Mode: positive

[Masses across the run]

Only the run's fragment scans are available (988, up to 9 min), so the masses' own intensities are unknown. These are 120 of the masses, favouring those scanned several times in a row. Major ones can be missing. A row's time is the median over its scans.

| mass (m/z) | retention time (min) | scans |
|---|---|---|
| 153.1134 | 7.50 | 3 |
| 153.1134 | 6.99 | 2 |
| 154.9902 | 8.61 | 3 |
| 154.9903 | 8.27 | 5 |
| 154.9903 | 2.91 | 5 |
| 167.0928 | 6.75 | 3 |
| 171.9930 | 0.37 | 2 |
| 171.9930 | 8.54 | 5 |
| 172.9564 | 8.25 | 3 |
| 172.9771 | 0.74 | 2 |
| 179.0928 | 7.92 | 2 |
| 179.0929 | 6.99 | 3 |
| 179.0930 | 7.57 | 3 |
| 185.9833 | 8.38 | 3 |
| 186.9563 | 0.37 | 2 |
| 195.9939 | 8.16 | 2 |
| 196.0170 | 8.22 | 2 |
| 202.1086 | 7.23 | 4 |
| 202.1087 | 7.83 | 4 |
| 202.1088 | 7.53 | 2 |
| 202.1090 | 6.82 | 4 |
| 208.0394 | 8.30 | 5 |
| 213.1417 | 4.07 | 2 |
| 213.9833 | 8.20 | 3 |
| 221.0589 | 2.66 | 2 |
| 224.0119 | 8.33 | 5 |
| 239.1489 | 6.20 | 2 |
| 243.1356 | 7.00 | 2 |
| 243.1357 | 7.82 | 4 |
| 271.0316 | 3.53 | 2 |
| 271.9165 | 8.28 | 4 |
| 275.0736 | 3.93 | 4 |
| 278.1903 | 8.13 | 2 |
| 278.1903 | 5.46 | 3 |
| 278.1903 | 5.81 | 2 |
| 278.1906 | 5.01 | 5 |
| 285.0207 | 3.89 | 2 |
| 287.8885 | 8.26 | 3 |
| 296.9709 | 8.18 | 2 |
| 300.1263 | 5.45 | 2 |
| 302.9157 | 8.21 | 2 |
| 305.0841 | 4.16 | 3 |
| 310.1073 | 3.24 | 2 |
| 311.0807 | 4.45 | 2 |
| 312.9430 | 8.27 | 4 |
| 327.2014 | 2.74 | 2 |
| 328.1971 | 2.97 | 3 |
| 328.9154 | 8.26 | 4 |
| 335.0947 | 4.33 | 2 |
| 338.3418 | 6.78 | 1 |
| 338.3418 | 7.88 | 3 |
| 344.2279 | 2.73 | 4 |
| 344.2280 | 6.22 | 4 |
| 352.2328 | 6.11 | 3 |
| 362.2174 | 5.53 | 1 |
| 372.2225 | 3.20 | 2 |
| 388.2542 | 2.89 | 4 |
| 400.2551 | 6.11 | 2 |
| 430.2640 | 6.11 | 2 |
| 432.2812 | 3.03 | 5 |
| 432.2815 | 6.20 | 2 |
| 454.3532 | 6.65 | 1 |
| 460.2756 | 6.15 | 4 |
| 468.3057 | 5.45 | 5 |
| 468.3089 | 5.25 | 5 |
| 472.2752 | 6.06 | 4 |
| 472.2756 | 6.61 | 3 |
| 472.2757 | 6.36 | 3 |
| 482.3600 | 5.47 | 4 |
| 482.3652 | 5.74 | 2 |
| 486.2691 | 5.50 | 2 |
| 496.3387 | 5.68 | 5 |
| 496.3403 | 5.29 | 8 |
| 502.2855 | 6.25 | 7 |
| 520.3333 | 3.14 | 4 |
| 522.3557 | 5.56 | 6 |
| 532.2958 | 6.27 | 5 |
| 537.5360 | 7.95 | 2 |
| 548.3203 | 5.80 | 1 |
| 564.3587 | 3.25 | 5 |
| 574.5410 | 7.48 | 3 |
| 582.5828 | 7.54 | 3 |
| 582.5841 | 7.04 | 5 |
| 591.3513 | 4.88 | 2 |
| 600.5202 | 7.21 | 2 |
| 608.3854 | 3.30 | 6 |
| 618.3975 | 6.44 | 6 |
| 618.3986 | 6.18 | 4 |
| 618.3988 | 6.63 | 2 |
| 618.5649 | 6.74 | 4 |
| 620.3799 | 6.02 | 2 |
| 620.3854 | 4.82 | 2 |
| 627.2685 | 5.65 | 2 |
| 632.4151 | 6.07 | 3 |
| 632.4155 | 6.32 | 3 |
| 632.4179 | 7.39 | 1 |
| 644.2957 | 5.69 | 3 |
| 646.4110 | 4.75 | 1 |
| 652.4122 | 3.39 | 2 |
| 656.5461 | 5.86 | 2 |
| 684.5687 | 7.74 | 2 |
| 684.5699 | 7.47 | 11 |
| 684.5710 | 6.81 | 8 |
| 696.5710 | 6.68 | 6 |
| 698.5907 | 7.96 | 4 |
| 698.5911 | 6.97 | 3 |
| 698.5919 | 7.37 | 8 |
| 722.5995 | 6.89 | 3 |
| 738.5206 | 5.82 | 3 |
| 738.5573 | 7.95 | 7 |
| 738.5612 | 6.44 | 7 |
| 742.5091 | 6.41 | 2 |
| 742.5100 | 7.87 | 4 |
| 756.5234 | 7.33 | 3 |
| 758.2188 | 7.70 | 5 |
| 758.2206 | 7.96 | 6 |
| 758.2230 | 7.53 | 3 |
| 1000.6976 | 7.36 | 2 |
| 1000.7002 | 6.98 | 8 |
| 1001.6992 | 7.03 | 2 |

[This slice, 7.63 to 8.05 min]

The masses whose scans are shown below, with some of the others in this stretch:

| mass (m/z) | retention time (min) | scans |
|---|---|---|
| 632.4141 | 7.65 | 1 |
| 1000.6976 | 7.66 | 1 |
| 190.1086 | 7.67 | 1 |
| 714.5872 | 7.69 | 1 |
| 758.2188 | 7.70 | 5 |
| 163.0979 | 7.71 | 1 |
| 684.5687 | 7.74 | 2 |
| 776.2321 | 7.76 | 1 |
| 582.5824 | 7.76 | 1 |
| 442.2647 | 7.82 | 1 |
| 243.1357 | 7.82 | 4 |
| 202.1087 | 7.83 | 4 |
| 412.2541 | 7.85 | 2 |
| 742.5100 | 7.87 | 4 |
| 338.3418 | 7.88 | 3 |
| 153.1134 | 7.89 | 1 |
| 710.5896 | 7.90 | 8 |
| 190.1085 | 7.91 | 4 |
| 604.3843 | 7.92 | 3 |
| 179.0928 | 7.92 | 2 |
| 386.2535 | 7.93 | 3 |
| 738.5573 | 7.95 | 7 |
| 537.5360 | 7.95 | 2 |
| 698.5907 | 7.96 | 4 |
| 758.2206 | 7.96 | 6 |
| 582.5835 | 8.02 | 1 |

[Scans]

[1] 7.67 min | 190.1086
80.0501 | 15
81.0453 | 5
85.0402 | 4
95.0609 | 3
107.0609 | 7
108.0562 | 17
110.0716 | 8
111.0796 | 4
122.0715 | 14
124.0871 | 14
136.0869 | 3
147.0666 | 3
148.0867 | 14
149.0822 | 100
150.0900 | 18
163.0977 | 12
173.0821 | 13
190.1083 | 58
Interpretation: Composition C9H12N5+; not identified further.
Fragment ions:
80.0501 C5H6N+
81.0453 C4H5N2+
107.0609 C6H7N2+ (C3H5N3 lost)
108.0562 C5H6N3+ (C4H6N2 lost)
110.0716 C5H8N3+ (C4H4N2 lost)
122.0715 C6H8N3+ (C3H4N2 lost)
124.0871 C6H10N3+ (C3H2N2 lost)
148.0867 C8H10N3+ (CH2N2 lost)
149.0822 C7H9N4+ (C2H3N lost)
150.0900 C7H10N4+•
163.0977 C8H11N4+ (HCN lost)
173.0821 C9H9N4+ (NH3 lost)
190.1083 C9H12N5+ (precursor)

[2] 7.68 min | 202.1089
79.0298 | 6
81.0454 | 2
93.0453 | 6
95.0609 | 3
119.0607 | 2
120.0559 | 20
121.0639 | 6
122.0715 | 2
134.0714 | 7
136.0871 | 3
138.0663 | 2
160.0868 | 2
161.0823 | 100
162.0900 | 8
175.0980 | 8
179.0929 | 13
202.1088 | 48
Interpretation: Composition C10H12N5+; not identified further.
Fragment ions:
79.0298 C4H3N2+
93.0453 C5H5N2+
120.0559 C6H6N3+ (C4H6N2 lost)
134.0714 C7H8N3+ (C3H4N2 lost)
161.0823 C8H9N4+ (C2H3N lost)
175.0980 C9H11N4+ (HCN lost)
202.1088 C10H12N5+ (precursor)

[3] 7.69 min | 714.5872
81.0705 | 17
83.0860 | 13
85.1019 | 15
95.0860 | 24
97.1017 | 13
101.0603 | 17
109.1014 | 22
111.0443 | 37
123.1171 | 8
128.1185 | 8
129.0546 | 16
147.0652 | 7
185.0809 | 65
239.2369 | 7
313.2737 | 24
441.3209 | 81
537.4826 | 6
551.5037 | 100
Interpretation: Ion formula probably C41H80NO8+.
Fragment ions:
81.0705 C6H9+
83.0860 C6H11+
85.1019 C6H13+
95.0860 C7H11+
97.1017 C7H13+
101.0603 C5H9O2+
109.1014 C8H13+
111.0443 C6H7O2+
123.1171 C9H15+
129.0546 C6H9O3+
147.0652 C6H11O4+
185.0809 C9H13O4+
239.2369 C16H31O+
313.2737 C19H37O3+
551.5037 C35H67O4+

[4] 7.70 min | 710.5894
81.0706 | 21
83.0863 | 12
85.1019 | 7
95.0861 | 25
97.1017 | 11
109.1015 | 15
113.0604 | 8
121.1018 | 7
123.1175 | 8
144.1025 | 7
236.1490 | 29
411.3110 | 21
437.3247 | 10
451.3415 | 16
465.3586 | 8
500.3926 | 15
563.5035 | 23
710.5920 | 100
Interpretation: DGTS 32:1, C42H79NO7, [M+H]+; DGTS or DGTA betaine lipid by its class-specific fragments. Sum composition; the individual chains are not resolved.
Fragment ions:
81.0706 C6H9+
83.0863 C6H11+
85.1019 C6H13+
95.0861 C7H11+
97.1017 C7H13+
109.1015 C8H13+
113.0604 C6H9O2+
121.1018 C9H13+
123.1175 C9H15+
144.1025 C7H14NO2+
411.3110 C24H43O5+
465.3586 C28H49O5+
563.5035 C36H67O4+
710.5920 C42H80NO7+ (precursor)

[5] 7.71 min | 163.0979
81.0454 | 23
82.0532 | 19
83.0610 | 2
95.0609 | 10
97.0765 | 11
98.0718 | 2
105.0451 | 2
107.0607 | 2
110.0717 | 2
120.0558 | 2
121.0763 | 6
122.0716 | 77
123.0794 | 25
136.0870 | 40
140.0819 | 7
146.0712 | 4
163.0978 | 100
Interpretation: Composition C8H11N4+; not identified further.
Fragment ions:
81.0454 C4H5N2+ (C4H6N2 lost)
95.0609 C5H7N2+ (C3H4N2 lost)
97.0765 C5H9N2+ (C3H2N2 lost)
121.0763 C7H9N2+ (CH2N2 lost)
122.0716 C6H8N3+ (C2H3N lost)
123.0794 C6H9N3+•
136.0870 C7H10N3+ (HCN lost)
146.0712 C8H8N3+ (NH3 lost)
163.0978 C8H11N4+ (precursor)

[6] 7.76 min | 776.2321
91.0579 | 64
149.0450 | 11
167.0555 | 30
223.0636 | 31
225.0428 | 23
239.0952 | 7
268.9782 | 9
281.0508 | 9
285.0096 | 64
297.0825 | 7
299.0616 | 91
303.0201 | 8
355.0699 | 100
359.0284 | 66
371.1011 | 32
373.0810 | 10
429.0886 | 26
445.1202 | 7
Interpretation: Likely siloxane background ion.

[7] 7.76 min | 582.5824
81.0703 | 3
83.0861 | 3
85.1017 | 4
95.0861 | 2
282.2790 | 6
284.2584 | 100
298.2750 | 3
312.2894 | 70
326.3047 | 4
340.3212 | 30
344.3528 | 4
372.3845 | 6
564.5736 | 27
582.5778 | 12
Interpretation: Ion C37H76NO3+, likely [M+H]+ of C37H75NO3; structure open.
Fragment ions:
284.2584 C17H34NO2+
340.3212 C21H42NO2+
372.3845 C23H50NO2+
564.5736 C37H74NO2+ (H2O lost)
582.5778 C37H76NO3+ (precursor)

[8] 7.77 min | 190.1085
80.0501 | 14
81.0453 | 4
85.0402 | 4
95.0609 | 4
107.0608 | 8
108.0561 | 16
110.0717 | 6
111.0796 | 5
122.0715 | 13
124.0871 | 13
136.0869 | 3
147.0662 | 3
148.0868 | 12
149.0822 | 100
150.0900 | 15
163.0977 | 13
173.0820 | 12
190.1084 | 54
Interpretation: Composition C9H12N5+; not identified further.
Fragment ions:
80.0501 C5H6N+
81.0453 C4H5N2+
107.0608 C6H7N2+ (C3H5N3 lost)
108.0561 C5H6N3+ (C4H6N2 lost)
110.0717 C5H8N3+ (C4H4N2 lost)
122.0715 C6H8N3+ (C3H4N2 lost)
124.0871 C6H10N3+ (C3H2N2 lost)
148.0868 C8H10N3+ (CH2N2 lost)
149.0822 C7H9N4+ (C2H3N lost)
150.0900 C7H10N4+•
163.0977 C8H11N4+ (HCN lost)
173.0820 C9H9N4+ (NH3 lost)
190.1084 C9H12N5+ (precursor)

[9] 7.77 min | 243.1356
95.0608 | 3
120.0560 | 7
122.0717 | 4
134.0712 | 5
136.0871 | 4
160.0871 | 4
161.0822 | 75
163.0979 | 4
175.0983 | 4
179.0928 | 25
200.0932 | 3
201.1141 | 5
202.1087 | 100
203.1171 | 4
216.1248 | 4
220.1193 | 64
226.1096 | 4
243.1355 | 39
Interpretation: Composition C12H15N6+; not identified further. Another ion of the same compound would help confirm this.
Fragment ions:
120.0560 C6H6N3+
122.0717 C6H8N3+
134.0712 C7H8N3+
136.0871 C7H10N3+
161.0822 C8H9N4+ (C4H6N2 lost)
163.0979 C8H11N4+ (C4H4N2 lost)
175.0983 C9H11N4+ (C3H4N2 lost)
201.1141 C11H13N4+ (CH2N2 lost)
202.1087 C10H12N5+ (C2H3N lost)
216.1248 C11H14N5+ (HCN lost)
243.1355 C12H15N6+ (precursor)

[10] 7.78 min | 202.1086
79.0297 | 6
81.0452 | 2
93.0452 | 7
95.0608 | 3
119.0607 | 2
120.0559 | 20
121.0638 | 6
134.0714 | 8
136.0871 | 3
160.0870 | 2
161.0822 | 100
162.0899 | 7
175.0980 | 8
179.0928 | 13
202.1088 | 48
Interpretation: Composition C10H12N5+; not identified further.
Fragment ions:
79.0297 C4H3N2+
93.0452 C5H5N2+
120.0559 C6H6N3+ (C4H6N2 lost)
134.0714 C7H8N3+ (C3H4N2 lost)
161.0822 C8H9N4+ (C2H3N lost)
175.0980 C9H11N4+ (HCN lost)
202.1088 C10H12N5+ (precursor)

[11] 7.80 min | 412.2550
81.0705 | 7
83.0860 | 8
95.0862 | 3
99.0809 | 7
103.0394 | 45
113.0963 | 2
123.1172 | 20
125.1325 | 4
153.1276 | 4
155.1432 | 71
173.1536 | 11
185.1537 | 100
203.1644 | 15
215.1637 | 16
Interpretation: Ion C18H38NO9+, likely [M+NH4]+ of C18H34O9; structure open.
Fragment ions:
81.0705 C6H9+
83.0860 C6H11+
99.0809 C6H11O+
103.0394 C4H7O3+
123.1172 C9H15+
153.1276 C10H17O+
155.1432 C10H19O+
173.1536 C10H21O2+
185.1537 C11H21O2+
203.1644 C11H23O3+

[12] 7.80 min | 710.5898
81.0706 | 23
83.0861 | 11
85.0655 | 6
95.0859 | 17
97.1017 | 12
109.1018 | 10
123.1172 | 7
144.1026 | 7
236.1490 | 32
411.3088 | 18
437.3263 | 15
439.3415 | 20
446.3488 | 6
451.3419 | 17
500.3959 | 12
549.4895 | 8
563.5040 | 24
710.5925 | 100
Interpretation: Lipid: DGTS 32:1 (C42H79NO7, [M+H]+).
Fragment ions:
81.0706 C6H9+
83.0861 C6H11+
85.0655 C5H9O+
95.0859 C7H11+
97.1017 C7H13+
109.1018 C8H13+
123.1172 C9H15+
144.1026 C7H14NO2+
437.3263 C26H45O5+
446.3488 C24H48NO6+
451.3419 C27H47O5+
500.3959 C28H54NO6+
549.4895 C35H65O4+
563.5040 C36H67O4+
710.5925 C42H80NO7+ (precursor)

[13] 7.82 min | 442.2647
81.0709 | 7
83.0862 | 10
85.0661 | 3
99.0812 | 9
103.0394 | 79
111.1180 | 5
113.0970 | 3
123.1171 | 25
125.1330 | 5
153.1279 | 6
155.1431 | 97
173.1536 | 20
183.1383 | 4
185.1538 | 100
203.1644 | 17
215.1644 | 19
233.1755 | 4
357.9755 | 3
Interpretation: Ion C19H40NO10+, likely [M+NH4]+ of C19H36O10; structure open.
Fragment ions:
81.0709 C6H9+
83.0862 C6H11+
99.0812 C6H11O+
103.0394 C4H7O3+
111.1180 C8H15+
123.1171 C9H15+
125.1330 C9H17+
153.1279 C10H17O+
155.1431 C10H19O+
173.1536 C10H21O2+
183.1383 C11H19O2+
185.1538 C11H21O2+
203.1644 C11H23O3+
215.1644 C12H23O3+

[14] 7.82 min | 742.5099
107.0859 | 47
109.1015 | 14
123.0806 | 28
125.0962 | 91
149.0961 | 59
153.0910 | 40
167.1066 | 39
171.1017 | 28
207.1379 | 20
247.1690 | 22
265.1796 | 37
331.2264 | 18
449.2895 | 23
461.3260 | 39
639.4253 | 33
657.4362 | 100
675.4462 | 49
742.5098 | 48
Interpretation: Nigericin, COC1CC(CC2CCC(C)C(C(C)C(=O)O)O2)OC2(OC(C)(C3CCC(C)(C4OC(C5OC(O)(CO)C(C)CC5C)CC4C)O3)CC2C)C1C or a close isomer (C40H68O11, [M+NH4]+).
Fragment ions:
107.0859 C8H11+
109.1015 C8H13+
123.0806 C8H11O+
125.0962 C8H13O+
149.0961 C10H13O+
153.0910 C9H13O2+
167.1066 C10H15O2+
171.1017 C9H15O3+
207.1379 C13H19O2+
657.4362 C39H61O8+
742.5098 C40H72NO11+ (precursor)
Candidates for C40H68O11 [M+NH4]+, with the chance of each:
0.44 Nigericin, COC1CC(CC2CCC(C)C(C(C)C(=O)O)O2)OC2(OC(C)(C3CCC(C)(C4OC(C5OC(O)(CO)C(C)CC5C)CC4C)O3)CC2C)C1C
0.14 Abierixin, COC1CC(CC(O)CCC(C)C=C(C)C(=O)O)OC2(OC(C)(C3CCC(C)(C4OC(C5OC(O)(CO)C(C)CC5C)CC4C)O3)CC2C)C1C
0.42 not listed

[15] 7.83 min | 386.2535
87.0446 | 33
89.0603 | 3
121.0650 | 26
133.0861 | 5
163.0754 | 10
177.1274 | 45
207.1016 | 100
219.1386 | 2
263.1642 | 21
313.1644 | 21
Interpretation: [M+NH4]+ of C20H32O6, probably Cc1cc(CCC(=O)OCCOCCOCCO)cc(C(C)(C)C)c1O.
Fragment ions:
87.0446 C4H7O2+
121.0650 C8H9O+
133.0861 C6H13O3+ (piece *CCOCCOCCO)
163.0754 C10H11O2+
177.1274 C12H17O+ (piece *Cc1cc(C)c(O)c(C(C)(C)C)c1)
207.1016 C12H15O3+
Candidates for C20H32O6 [M+NH4]+, with the chance of each:
0.80 Cc1cc(CCC(=O)OCCOCCOCCO)cc(C(C)(C)C)c1O
0.20 not listed

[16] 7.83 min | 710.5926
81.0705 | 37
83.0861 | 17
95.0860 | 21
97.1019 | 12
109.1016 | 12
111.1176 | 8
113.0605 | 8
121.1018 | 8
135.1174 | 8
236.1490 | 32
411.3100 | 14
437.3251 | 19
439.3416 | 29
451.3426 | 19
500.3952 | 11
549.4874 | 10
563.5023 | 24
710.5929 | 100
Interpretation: Lipid: DGTS 32:1 (C42H79NO7, [M+H]+). Sum composition; the individual chains are not resolved.
Fragment ions:
81.0705 C6H9+
83.0861 C6H11+
95.0860 C7H11+
97.1019 C7H13+
109.1016 C8H13+
111.1176 C8H15+
113.0605 C6H9O2+
121.1018 C9H13+
135.1174 C10H15+
451.3426 C27H47O5+
500.3952 C28H54NO6+
710.5929 C42H80NO7+ (precursor)

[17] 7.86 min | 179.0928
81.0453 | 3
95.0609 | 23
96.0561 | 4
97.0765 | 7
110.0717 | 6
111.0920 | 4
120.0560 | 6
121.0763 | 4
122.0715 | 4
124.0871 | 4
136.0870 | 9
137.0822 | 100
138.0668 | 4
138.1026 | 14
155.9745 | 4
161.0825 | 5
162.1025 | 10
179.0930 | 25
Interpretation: Ion C8H11N4O+, likely [M+H]+ of C8H10N4O; structure open.
Fragment ions:
95.0609 C5H7N2+ (C3H4N2O lost)
96.0561 C4H6N3+ (C4H5NO lost)
97.0765 C5H9N2+ (C3H2N2O lost)
110.0717 C5H8N3+ (C3H3NO lost)
111.0920 C6H11N2+ (C2N2O lost)
120.0560 C6H6N3+ (C2H5NO lost)
121.0763 C7H9N2+ (CH2N2O lost)
122.0715 C6H8N3+ (C2H3NO lost)
136.0870 C7H10N3+ (HNCO lost)
137.0822 C6H9N4+ (C2H2O lost)
161.0825 C8H9N4+ (H2O lost)
179.0930 C8H11N4O+ (precursor)

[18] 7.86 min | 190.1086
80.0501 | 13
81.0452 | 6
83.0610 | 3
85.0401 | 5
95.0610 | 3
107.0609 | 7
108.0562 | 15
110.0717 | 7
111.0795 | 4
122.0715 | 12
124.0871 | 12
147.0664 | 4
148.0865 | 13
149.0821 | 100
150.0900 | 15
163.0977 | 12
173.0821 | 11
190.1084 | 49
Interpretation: Composition C9H12N5+; not identified further.
Fragment ions:
80.0501 C5H6N+
81.0452 C4H5N2+
107.0609 C6H7N2+ (C3H5N3 lost)
108.0562 C5H6N3+ (C4H6N2 lost)
110.0717 C5H8N3+ (C4H4N2 lost)
122.0715 C6H8N3+ (C3H4N2 lost)
124.0871 C6H10N3+ (C3H2N2 lost)
148.0865 C8H10N3+ (CH2N2 lost)
149.0821 C7H9N4+ (C2H3N lost)
150.0900 C7H10N4+•
163.0977 C8H11N4+ (HCN lost)
173.0821 C9H9N4+ (NH3 lost)
190.1084 C9H12N5+ (precursor)

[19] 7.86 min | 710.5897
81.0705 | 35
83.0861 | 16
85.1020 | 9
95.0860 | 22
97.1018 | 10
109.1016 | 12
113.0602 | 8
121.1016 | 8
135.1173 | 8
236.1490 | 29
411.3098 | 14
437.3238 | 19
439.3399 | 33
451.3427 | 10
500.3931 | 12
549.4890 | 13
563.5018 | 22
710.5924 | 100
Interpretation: Level 3: DGTS 32:1 | C42H79NO7 | [M+H]+.
Fragment ions:
81.0705 C6H9+
83.0861 C6H11+
85.1020 C6H13+
95.0860 C7H11+
97.1018 C7H13+
109.1016 C8H13+
113.0602 C6H9O2+
121.1016 C9H13+
135.1173 C10H15+
451.3427 C27H47O5+
549.4890 C35H65O4+
710.5924 C42H80NO7+ (precursor)

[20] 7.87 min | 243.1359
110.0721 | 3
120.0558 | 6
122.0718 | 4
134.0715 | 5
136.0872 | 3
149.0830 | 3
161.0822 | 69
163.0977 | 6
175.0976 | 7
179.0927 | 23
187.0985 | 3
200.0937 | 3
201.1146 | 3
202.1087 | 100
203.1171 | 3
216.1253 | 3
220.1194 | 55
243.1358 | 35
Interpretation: Composition C12H15N6+; not identified further. Another ion of the same compound would help confirm this.
Fragment ions:
120.0558 C6H6N3+
134.0715 C7H8N3+
161.0822 C8H9N4+ (C4H6N2 lost)
163.0977 C8H11N4+ (C4H4N2 lost)
175.0976 C9H11N4+ (C3H4N2 lost)
202.1087 C10H12N5+ (C2H3N lost)
243.1358 C12H15N6+ (precursor)

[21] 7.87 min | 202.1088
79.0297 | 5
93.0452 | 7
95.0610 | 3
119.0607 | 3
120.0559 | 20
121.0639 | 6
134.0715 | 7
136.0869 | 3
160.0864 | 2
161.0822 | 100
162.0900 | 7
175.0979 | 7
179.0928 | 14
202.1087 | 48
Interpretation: Composition C10H12N5+; not identified further.
Fragment ions:
79.0297 C4H3N2+
93.0452 C5H5N2+
120.0559 C6H6N3+ (C4H6N2 lost)
134.0715 C7H8N3+ (C3H4N2 lost)
161.0822 C8H9N4+ (C2H3N lost)
175.0979 C9H11N4+ (HCN lost)
202.1087 C10H12N5+ (precursor)

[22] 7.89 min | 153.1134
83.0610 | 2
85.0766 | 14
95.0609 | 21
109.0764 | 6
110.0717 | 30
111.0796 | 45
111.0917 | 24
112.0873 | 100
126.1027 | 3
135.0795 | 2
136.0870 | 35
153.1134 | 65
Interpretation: Composition C7H13N4+; not identified further.
Fragment ions:
85.0766 C4H9N2+ (C3H4N2 lost)
95.0609 C5H7N2+ (C2H6N2 lost)
109.0764 C6H9N2+ (CH4N2 lost)
110.0717 C5H8N3+ (C2H5N lost)
111.0917 C6H11N2+ (CH2N2 lost)
112.0873 C5H10N3+ (C2H3N lost)
136.0870 C7H10N3+ (NH3 lost)
153.1134 C7H13N4+ (precursor)

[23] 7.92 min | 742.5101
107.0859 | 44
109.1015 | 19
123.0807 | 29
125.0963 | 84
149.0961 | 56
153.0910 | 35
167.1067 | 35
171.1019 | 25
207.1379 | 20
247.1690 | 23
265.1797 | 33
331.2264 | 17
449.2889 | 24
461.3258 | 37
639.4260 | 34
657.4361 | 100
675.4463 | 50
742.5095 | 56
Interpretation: Nigericin, COC1CC(CC2CCC(C)C(C(C)C(=O)O)O2)OC2(OC(C)(C3CCC(C)(C4OC(C5OC(O)(CO)C(C)CC5C)CC4C)O3)CC2C)C1C or a close isomer (C40H68O11, [M+NH4]+).
Fragment ions:
107.0859 C8H11+
109.1015 C8H13+
123.0807 C8H11O+
125.0963 C8H13O+
149.0961 C10H13O+
153.0910 C9H13O2+
167.1067 C10H15O2+
171.1019 C9H15O3+
207.1379 C13H19O2+
639.4260 C39H59O7+
657.4361 C39H61O8+
742.5095 C40H72NO11+ (precursor)
Candidates for C40H68O11 [M+NH4]+, with the chance of each:
0.44 Nigericin, COC1CC(CC2CCC(C)C(C(C)C(=O)O)O2)OC2(OC(C)(C3CCC(C)(C4OC(C5OC(O)(CO)C(C)CC5C)CC4C)O3)CC2C)C1C
0.14 Abierixin, COC1CC(CC(O)CCC(C)C=C(C)C(=O)O)OC2(OC(C)(C3CCC(C)(C4OC(C5OC(O)(CO)C(C)CC5C)CC4C)O3)CC2C)C1C
0.42 not listed

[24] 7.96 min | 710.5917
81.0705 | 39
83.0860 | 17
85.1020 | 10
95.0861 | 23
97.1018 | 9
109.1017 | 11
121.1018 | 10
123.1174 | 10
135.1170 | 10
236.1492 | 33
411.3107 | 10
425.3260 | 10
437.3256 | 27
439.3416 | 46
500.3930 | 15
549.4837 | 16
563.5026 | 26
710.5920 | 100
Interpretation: Level 3: DGTS 32:1 | C42H79NO7 | [M+H]+.
Fragment ions:
81.0705 C6H9+
83.0860 C6H11+
85.1020 C6H13+
95.0861 C7H11+
97.1018 C7H13+
109.1017 C8H13+
121.1018 C9H13+
123.1174 C9H15+
135.1170 C10H15+
236.1492 C10H22NO5+
411.3107 C24H43O5+
710.5920 C42H80NO7+ (precursor)

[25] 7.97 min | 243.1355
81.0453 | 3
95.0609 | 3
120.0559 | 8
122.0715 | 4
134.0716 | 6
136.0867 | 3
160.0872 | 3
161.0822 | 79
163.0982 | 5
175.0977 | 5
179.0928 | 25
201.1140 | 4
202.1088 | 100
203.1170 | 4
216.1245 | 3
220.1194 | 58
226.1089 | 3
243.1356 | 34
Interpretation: Composition C12H15N6+; not identified further. Another ion of the same compound would help confirm this.
Fragment ions:
120.0559 C6H6N3+
134.0716 C7H8N3+
161.0822 C8H9N4+ (C4H6N2 lost)
163.0982 C8H11N4+ (C4H4N2 lost)
175.0977 C9H11N4+ (C3H4N2 lost)
202.1088 C10H12N5+ (C2H3N lost)
243.1356 C12H15N6+ (precursor)

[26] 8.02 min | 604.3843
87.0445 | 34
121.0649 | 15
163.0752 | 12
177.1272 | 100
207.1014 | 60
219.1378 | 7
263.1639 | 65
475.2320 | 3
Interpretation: [M+NH4]+ of C34H50O8, probably Cc1cc(CCC(=O)OCCOCCOCCOC(=O)CCc2cc(C)c(O)c(C(C)(C)C)c2)cc(C(C)(C)C)c1O.
Fragment ions:
87.0445 C4H7O2+
121.0649 C8H9O+
163.0752 C10H11O2+
177.1272 C12H17O+ (piece *Cc1cc(C)c(O)c(C(C)(C)C)c1)
207.1014 C12H15O3+
219.1378 C14H19O2+ (piece *C(=O)CCc1cc(C)c(O)c(C(C)(C)C)c1)
Candidates for C34H50O8 [M+NH4]+, with the chance of each:
0.85 Cc1cc(CCC(=O)OCCOCCOCCOC(=O)CCc2cc(C)c(O)c(C(C)(C)C)c2)cc(C(C)(C)C)c1O
0.15 not listed

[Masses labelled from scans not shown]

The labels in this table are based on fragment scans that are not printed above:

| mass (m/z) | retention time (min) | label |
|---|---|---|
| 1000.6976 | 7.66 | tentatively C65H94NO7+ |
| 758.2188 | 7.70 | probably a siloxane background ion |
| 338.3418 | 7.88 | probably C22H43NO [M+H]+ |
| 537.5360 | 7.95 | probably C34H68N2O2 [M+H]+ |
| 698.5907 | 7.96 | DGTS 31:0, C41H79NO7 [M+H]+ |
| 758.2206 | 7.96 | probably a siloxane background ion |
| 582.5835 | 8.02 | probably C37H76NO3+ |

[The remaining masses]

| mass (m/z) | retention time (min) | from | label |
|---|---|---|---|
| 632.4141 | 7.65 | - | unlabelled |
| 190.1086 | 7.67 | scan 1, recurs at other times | C9H12N5+ (perhaps background, or a peak's tail) |
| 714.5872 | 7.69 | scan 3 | tentatively C41H80NO8+ |
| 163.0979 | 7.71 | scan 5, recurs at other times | C8H11N4+ (perhaps background, or a peak's tail) |
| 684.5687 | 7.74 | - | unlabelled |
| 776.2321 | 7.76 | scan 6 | probably a siloxane background ion |
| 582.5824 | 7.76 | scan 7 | probably C37H75NO3 [M+H]+ |
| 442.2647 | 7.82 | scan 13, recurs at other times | probably C19H36O10 [M+NH4]+ (perhaps background, or a peak's tail) |
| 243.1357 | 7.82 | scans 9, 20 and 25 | probably C12H15N6+ |
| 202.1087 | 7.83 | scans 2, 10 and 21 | C10H12N5+ |
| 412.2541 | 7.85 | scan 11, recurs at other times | probably C18H34O9 [M+NH4]+ (perhaps background, or a peak's tail) |
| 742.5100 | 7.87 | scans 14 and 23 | Nigericin or an isomer, C40H68O11 [M+NH4]+ |
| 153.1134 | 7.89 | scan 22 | C7H13N4+ |
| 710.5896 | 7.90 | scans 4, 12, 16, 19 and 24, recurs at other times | DGTS 32:1, C42H79NO7 [M+H]+ (perhaps background, or a peak's tail) |
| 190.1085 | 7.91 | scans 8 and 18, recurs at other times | C9H12N5+ (perhaps background, or a peak's tail) |
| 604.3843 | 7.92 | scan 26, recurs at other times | likely Cc1cc(CCC(=O)OCCOCCOCCOC(=O)CCc2cc(C)c(O)c(C(C)(C)C)c2)cc(C(C)(C)C)c1O, C34H50O8 [M+NH4]+, usually a lab contaminant (perhaps background, or a peak's tail) |
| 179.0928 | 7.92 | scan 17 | probably C8H10N4O [M+H]+ |
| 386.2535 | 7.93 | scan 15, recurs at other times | likely Cc1cc(CCC(=O)OCCOCCOCCO)cc(C(C)(C)C)c1O, C20H32O6 [M+NH4]+, usually a lab contaminant (perhaps background, or a peak's tail) |
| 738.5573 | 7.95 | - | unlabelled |